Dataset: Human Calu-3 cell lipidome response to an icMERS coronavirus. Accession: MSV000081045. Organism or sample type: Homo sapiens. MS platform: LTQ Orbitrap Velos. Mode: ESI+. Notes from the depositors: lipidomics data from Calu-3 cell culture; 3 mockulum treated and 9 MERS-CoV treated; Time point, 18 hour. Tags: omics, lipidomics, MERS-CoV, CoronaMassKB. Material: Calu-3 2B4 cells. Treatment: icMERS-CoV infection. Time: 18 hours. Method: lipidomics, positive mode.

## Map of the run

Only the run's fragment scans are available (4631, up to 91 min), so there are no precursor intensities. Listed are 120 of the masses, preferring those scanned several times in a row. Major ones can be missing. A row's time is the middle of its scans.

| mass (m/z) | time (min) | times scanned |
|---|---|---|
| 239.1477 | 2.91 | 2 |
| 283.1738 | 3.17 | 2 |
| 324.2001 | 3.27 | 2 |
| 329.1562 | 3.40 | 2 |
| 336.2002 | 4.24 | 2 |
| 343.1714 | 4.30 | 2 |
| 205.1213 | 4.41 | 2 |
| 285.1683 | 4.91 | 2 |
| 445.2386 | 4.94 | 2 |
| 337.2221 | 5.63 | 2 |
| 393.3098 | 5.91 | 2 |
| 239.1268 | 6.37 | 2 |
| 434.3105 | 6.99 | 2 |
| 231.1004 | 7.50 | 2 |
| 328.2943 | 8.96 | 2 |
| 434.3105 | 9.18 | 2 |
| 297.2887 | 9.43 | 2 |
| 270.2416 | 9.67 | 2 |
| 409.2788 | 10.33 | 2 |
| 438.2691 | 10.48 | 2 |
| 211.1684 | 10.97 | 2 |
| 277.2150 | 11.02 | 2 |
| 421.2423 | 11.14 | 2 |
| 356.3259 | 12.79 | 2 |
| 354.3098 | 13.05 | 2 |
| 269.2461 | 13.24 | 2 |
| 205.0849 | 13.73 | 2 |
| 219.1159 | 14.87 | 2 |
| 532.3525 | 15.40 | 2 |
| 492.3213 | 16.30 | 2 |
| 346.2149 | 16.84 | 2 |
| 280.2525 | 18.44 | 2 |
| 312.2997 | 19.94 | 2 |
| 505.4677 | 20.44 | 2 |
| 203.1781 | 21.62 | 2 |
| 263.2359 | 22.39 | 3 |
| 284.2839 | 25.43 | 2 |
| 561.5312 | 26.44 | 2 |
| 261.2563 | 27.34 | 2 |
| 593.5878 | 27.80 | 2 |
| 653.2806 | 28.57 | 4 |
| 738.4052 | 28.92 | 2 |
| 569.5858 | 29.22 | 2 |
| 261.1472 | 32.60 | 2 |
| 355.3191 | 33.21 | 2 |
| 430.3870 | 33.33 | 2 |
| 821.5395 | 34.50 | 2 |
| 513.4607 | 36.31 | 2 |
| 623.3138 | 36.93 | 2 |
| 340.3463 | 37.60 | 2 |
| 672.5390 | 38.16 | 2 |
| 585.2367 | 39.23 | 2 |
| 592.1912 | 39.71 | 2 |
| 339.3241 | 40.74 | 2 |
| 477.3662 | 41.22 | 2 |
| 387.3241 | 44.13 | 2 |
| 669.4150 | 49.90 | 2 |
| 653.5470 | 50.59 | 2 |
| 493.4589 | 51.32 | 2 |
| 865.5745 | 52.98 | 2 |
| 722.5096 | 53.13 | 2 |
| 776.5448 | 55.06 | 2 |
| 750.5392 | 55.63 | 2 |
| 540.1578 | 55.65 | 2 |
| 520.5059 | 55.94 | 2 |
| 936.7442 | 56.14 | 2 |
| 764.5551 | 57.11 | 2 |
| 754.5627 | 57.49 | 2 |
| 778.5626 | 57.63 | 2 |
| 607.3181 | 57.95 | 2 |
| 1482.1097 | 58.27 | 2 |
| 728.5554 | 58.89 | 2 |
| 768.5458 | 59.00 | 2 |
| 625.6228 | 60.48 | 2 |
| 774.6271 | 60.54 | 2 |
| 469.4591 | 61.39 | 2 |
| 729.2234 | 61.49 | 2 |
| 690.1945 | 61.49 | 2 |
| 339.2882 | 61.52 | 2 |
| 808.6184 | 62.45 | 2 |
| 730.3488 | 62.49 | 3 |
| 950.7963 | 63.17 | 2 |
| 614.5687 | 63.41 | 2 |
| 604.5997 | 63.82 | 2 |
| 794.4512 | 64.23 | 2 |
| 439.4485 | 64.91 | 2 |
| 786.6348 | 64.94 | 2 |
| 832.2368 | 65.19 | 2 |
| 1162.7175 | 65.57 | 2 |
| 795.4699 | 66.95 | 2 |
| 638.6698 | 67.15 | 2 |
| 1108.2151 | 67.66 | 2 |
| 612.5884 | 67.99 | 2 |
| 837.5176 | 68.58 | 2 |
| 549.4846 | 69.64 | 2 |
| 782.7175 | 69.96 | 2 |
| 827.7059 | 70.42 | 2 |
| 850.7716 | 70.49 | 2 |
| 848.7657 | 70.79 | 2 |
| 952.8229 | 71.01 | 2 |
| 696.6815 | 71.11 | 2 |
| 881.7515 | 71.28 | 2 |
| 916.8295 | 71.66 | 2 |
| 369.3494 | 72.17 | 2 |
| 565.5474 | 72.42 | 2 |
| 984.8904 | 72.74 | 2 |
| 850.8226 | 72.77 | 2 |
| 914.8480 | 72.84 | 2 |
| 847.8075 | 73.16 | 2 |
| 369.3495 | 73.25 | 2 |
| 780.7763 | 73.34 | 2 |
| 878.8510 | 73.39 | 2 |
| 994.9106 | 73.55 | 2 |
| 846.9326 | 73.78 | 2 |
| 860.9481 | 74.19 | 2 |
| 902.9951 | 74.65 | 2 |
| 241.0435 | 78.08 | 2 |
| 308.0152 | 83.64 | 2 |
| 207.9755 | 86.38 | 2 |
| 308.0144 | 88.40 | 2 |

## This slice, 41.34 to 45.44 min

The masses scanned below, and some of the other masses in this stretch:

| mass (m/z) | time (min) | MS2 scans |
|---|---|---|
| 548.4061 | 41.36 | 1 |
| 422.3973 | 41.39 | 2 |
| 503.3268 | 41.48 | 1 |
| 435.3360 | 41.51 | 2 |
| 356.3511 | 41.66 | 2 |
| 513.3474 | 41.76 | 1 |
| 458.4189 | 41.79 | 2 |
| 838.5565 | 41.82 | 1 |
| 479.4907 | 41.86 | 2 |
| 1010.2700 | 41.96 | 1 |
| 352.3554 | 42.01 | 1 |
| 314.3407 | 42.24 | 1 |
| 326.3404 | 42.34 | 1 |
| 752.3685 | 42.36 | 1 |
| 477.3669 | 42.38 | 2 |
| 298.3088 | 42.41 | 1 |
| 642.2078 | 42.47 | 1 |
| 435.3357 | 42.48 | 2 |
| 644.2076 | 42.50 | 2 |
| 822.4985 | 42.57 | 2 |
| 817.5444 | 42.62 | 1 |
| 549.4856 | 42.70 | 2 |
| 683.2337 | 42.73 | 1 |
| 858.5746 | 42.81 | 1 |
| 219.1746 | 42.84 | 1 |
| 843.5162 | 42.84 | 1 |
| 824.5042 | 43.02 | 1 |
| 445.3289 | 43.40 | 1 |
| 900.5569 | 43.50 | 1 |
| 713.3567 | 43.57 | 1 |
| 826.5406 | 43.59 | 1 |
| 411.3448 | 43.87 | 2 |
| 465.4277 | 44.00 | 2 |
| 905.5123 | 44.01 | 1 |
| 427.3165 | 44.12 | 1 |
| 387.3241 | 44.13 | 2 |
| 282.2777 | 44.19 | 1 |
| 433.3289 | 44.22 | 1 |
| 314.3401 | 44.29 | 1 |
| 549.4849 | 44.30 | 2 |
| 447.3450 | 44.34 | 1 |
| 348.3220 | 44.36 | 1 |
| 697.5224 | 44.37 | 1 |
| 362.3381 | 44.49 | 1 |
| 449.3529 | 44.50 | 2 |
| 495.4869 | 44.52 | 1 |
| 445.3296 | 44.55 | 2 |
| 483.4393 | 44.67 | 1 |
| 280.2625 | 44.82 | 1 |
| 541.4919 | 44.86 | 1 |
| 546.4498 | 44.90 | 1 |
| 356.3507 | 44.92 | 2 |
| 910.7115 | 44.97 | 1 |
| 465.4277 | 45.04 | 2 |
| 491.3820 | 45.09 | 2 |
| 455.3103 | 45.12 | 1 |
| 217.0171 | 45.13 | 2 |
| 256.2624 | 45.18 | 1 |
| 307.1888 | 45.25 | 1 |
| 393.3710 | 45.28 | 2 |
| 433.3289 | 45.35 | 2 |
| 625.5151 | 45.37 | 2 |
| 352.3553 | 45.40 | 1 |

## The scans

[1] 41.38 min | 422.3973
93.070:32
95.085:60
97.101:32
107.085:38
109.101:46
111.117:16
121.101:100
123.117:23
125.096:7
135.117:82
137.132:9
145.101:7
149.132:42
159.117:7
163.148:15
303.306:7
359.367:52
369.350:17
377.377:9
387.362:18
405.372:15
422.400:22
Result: Ion formula probably C27H52NO2+. Confidence 0.89.
Peak assignments: 93.070 = C7H9+; 95.085 = C7H11+; 97.101 = C7H13+; 107.085 = C8H11+; 109.101 = C8H13+; 111.117 = C8H15+; 121.101 = C9H13+; 123.117 = C9H15+; 125.096 = C8H13O+; 135.117 = C10H15+; 137.132 = C10H17+; 145.101 = C11H13+; 149.132 = C11H17+; 159.117 = C12H15+; 163.148 = C12H19+; 359.367 = C26H47+; 369.350 = C27H45+; 377.377 = C26H49O+; 387.362 = C27H47O+; 405.372 = C27H49O2+; 422.400 = C27H52NO2+ (precursor)

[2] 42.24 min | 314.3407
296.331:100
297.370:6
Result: Composition C20H44NO+; not identified further. Confidence 0.94.
Possible structures for C20H43NO [M+H]+ (probability): Paecilaminol, CCC(C)CC(C)CCCCCCCCCCC(O)C(C)N, p=0.12; other, p=0.88
Peak assignments: 296.331 = C20H42N+

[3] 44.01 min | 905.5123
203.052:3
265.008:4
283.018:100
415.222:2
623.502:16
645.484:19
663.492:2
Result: Lipid PI 38:6 (C47H79O13P, [M+Na]+); chains and positions are not fixed. Confidence 0.98.
Peak assignments: 265.008 = C6H11NaO8P+; 283.018 = C6H13NaO9P+

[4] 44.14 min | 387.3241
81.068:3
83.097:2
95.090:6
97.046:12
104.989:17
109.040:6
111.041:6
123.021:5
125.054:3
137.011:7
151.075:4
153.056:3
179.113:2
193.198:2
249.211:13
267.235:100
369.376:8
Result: Composition C26H43O2+; not identified further. This scan alone may not settle the call. Much of the strong signal is not assigned to this ion.

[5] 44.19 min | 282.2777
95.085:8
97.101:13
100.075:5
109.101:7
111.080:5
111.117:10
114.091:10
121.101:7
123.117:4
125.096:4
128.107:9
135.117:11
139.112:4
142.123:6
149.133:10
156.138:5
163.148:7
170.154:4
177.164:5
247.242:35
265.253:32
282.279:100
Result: Tentatively the lipid FA 18:1 amide (C18H35NO, [M+H]+). Confidence 0.61.
Peak assignments: 95.085 = C7H11+; 97.101 = C7H13+; 100.075 = C5H10NO+; 109.101 = C8H13+; 111.080 = C7H11O+; 111.117 = C8H15+; 114.091 = C6H12NO+; 121.101 = C9H13+; 123.117 = C9H15+; 125.096 = C8H13O+; 128.107 = C7H14NO+; 135.117 = C10H15+; 139.112 = C9H15O+; 142.123 = C8H16NO+; 149.133 = C11H17+; 156.138 = C9H18NO+; 170.154 = C10H20NO+; 247.242 = C18H31+; 265.253 = C18H33O+; 282.279 = C18H36NO+ (precursor)

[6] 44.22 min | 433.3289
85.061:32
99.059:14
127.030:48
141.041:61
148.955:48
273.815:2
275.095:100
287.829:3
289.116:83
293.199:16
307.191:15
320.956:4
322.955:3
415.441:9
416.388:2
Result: Ion formula probably C27H45O4+. This scan alone may not settle the call. Much of the strong signal is not assigned to this ion.

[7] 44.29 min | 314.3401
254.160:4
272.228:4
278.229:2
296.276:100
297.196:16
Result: Composition C20H44NO+; not identified further. This scan alone may not settle the call. Much of the strong signal is not assigned to this ion.

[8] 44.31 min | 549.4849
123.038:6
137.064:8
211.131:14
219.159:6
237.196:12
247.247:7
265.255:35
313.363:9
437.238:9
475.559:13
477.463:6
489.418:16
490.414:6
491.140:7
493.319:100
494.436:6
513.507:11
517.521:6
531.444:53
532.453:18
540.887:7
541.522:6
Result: Composition C35H65O4+; not identified further. This scan alone may not settle the call.

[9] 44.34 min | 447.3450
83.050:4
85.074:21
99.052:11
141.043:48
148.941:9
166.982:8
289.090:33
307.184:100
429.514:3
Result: Ion formula probably C28H47O4+. This scan alone may not settle the call. Much of the strong signal is not assigned to this ion.

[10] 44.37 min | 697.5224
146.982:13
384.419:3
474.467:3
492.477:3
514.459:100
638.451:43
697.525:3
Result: Lipid SM 32:1;O2 (C37H75N2O6P, [M+Na]+); chains and positions are not fixed. Confidence 0.97.
Peak assignments: 146.982 = C2H5NaO4P+; 514.459 = C32H61NNaO2+; 638.451 = C34H66NNaO6P+; 697.525 = C37H75N2NaO6P+ (precursor)

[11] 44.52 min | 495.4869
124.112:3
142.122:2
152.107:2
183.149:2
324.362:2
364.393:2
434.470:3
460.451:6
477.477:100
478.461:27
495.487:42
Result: Likely formula C31H62N2O2 ([M+H]+, ion C31H63N2O2+). Confidence 0.92.
Peak assignments: 460.451 = C31H58NO+; 477.477 = C31H61N2O+; 478.461 = C31H60NO2+; 495.487 = C31H63N2O2+ (precursor)

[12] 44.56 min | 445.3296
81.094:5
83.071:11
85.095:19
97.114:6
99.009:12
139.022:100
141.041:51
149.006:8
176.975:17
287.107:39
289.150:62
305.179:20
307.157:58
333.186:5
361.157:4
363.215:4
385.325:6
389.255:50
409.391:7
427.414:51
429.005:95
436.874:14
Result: Ion formula probably C28H45O4+. This scan alone may not settle the call. Much of the strong signal is not assigned to this ion.

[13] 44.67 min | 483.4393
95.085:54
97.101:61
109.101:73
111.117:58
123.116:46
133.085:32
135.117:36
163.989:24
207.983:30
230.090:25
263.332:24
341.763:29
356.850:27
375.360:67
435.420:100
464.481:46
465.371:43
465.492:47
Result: Ion formula probably C30H59O4+. This scan alone may not settle the call. Confidence 0.86.
Possible structures for C30H58O4 [M+H]+ (probability): CCCCCCCCCCC(O)C1CCC(C2CCC(C(O)CCCCCCCCCC)O2)O1, p=0.06; dimethyl octacosanedioate, COC(=O)CCCCCCCCCCCCCCCCCCCCCCCCCCC(=O)OC, p=0.03; 29-methoxy-29-oxononacosanoic acid, COC(=O)CCCCCCCCCCCCCCCCCCCCCCCCCCCC(=O)O, p=0.03; other, p=0.88
Peak assignments: 95.085 = C7H11+; 97.101 = C7H13+; 109.101 = C8H13+; 111.117 = C8H15+; 123.116 = C9H15+; 135.117 = C10H15+; 435.420 = C29H55O2+

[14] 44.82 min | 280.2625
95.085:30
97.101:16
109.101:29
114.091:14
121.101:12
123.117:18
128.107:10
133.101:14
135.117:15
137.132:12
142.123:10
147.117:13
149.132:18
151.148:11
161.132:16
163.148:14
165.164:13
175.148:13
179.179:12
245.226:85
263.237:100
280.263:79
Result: Likely formula C18H33NO ([M+H]+, ion C18H34NO+). Confidence 0.88.
Peak assignments: 95.085 = C7H11+; 97.101 = C7H13+; 109.101 = C8H13+; 114.091 = C6H12NO+; 121.101 = C9H13+; 123.117 = C9H15+; 128.107 = C7H14NO+; 133.101 = C10H13+; 135.117 = C10H15+; 137.132 = C10H17+; 142.123 = C8H16NO+; 147.117 = C11H15+; 149.132 = C11H17+; 151.148 = C11H19+; 163.148 = C12H19+; 165.164 = C12H21+; 179.179 = C13H23+; 245.226 = C18H29+; 263.237 = C18H31O+; 280.263 = C18H34NO+ (precursor)

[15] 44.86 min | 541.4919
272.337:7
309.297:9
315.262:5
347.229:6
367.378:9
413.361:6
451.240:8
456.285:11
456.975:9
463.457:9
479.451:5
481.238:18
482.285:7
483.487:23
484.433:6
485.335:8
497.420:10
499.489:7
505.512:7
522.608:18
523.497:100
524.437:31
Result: Ion formula probably C32H65N2O4+. This scan alone may not settle the call.

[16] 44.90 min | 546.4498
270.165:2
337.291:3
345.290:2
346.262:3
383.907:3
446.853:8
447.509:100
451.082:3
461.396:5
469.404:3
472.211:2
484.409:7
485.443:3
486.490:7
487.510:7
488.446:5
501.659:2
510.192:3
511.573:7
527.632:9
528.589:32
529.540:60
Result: Ion formula probably C34H60NO4+. This scan alone may not settle the call. Much of the strong signal is not assigned to this ion.

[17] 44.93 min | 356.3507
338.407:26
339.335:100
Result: Composition C22H46NO2+; not identified further. This scan alone may not settle the call. Much of the strong signal is not assigned to this ion.

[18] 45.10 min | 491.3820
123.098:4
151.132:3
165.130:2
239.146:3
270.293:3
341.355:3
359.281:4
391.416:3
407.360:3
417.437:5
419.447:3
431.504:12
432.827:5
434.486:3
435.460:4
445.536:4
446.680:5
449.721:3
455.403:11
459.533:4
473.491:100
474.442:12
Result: Ion formula probably C29H51N2O4+. This scan alone may not settle the call. Much of the strong signal is not assigned to this ion.

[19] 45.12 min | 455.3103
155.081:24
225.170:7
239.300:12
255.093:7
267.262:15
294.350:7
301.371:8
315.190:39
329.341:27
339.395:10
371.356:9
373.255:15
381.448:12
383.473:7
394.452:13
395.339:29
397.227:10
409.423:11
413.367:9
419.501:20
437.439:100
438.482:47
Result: Ion formula probably C27H44NaO4+. This ion alone may not settle the call.

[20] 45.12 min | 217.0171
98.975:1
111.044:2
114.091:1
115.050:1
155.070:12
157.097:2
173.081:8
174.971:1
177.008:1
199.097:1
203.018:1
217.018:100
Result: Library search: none. No formula scored well. By mass alone: 111.044 C6H7O2+.

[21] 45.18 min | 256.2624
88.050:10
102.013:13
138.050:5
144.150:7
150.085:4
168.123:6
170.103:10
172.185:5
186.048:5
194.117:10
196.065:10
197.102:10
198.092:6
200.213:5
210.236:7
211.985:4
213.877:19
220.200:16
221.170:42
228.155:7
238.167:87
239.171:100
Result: Ion formula probably C16H34NO+. Much of the strong signal is not assigned to this ion.

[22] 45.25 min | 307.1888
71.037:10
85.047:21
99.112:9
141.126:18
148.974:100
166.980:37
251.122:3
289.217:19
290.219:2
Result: Composition C18H27O4+; not identified further. This scan alone may not settle the call. Much of the strong signal is not assigned to this ion.

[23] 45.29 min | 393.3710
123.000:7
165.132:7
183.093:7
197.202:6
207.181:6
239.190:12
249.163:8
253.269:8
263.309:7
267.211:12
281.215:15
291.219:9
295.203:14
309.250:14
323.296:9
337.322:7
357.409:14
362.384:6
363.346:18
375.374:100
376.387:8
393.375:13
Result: Ion formula probably C26H49O2+. This scan alone may not settle the call. Much of the strong signal is not assigned to this ion.

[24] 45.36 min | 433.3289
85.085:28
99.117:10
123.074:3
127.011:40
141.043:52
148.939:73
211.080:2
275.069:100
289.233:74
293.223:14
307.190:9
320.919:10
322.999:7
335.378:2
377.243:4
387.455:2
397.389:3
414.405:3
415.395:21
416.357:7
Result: Ion formula probably C27H45O4+. This scan alone may not settle the call. Much of the strong signal is not assigned to this ion.

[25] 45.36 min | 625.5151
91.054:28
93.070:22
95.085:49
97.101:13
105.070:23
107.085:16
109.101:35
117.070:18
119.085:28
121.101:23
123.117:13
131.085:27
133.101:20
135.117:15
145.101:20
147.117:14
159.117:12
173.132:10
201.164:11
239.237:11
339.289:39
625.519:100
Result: Likely formula C41H70O5 ([M+H-H2O]+, ion C41H69O4+). Confidence 0.97.
Peak assignments: 91.054 = C7H7+; 93.070 = C7H9+; 95.085 = C7H11+; 97.101 = C7H13+; 105.070 = C8H9+; 107.085 = C8H11+; 109.101 = C8H13+; 117.070 = C9H9+; 119.085 = C9H11+; 121.101 = C9H13+; 123.117 = C9H15+; 131.085 = C10H11+; 133.101 = C10H13+; 135.117 = C10H15+; 145.101 = C11H13+; 147.117 = C11H15+; 159.117 = C12H15+; 173.132 = C13H17+; 201.164 = C15H21+; 239.237 = C16H31O+; 339.289 = C21H39O3+; 625.519 = C41H69O4+ (precursor)

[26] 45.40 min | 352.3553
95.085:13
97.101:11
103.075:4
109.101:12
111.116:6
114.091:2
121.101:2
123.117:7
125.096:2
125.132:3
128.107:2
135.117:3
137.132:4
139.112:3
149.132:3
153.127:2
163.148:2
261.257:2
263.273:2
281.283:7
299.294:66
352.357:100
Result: Ion formula probably C23H46NO+.

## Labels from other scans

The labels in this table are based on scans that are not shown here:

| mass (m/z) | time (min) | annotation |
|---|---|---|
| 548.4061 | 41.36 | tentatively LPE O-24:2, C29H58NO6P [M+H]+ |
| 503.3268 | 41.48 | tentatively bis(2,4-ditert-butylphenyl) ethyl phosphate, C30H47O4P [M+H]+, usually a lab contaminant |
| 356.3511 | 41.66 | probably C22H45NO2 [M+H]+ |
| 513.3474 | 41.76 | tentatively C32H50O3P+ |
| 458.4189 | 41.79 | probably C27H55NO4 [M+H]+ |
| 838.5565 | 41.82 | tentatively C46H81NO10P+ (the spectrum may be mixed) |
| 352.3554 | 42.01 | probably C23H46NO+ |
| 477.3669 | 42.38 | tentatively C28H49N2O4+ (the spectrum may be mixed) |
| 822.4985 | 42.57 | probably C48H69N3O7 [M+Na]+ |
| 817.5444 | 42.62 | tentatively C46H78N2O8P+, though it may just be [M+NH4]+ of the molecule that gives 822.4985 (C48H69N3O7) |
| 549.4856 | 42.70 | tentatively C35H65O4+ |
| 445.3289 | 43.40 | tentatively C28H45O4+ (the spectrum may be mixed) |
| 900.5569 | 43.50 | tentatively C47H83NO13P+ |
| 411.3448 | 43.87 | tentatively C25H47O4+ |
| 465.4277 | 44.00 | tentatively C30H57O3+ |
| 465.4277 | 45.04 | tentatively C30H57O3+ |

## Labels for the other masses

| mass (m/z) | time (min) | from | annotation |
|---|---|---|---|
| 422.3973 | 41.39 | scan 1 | tentatively C27H52NO2+ |
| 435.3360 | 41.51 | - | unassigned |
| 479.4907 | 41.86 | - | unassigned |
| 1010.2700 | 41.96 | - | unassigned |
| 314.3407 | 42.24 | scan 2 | C20H44NO+ |
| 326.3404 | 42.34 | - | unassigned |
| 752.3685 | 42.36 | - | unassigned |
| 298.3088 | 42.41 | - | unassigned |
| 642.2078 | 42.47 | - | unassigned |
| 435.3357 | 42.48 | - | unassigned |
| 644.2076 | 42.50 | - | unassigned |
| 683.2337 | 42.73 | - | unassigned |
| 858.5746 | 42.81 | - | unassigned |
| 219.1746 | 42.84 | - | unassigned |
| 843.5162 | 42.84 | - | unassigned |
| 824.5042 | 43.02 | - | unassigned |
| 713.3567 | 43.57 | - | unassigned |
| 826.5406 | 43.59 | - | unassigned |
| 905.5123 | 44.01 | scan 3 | PI 38:6, C47H79O13P [M+Na]+ |
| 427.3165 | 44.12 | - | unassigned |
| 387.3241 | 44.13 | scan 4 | probably C26H43O2+ (the spectrum may be mixed) |
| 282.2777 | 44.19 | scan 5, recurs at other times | tentatively FA 18:1 amide, C18H35NO [M+H]+, usually a lab contaminant (perhaps background, or a peak's tail) |
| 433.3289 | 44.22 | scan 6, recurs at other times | tentatively C27H45O4+ (the spectrum may be mixed) (perhaps background, or a peak's tail) |
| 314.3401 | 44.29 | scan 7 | probably C20H44NO+ (the spectrum may be mixed) |
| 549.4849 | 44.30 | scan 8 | probably C35H65O4+ |
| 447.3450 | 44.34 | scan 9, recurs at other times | tentatively C28H47O4+ (the spectrum may be mixed) (perhaps background, or a peak's tail) |
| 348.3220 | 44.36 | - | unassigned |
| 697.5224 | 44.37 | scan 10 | SM 32:1;O2, C37H75N2O6P [M+Na]+ |
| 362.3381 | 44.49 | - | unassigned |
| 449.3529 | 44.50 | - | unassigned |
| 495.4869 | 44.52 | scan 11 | probably C31H62N2O2 [M+H]+ |
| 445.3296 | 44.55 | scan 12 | tentatively C28H45O4+ (the spectrum may be mixed) |
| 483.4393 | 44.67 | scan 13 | tentatively C30H59O4+ |
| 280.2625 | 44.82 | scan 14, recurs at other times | probably C18H33NO [M+H]+ (perhaps background, or a peak's tail) |
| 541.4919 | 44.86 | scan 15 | tentatively C32H65N2O4+ |
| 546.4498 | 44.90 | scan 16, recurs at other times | tentatively C34H60NO4+ (the spectrum may be mixed) (perhaps background, or a peak's tail) |
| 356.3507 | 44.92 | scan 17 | probably C22H46NO2+ (the spectrum may be mixed) |
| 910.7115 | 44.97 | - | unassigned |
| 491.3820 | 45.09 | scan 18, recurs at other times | tentatively C29H51N2O4+ (the spectrum may be mixed) (perhaps background, or a peak's tail) |
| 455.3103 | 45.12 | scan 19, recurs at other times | tentatively C27H44NaO4+ (perhaps background, or a peak's tail) |
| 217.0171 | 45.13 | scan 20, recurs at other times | unassigned (perhaps background, or a peak's tail) |
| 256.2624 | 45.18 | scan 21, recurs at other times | tentatively C16H34NO+ (the spectrum may be mixed) (perhaps background, or a peak's tail) |
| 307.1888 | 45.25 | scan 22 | probably C18H27O4+ (the spectrum may be mixed) |
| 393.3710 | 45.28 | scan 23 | tentatively C26H49O2+ (the spectrum may be mixed) |
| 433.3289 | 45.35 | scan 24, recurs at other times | tentatively C27H45O4+ (the spectrum may be mixed) (perhaps background, or a peak's tail) |
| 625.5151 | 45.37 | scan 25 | probably C41H70O5 [M+H-H2O]+ |
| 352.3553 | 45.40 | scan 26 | tentatively C23H46NO+ |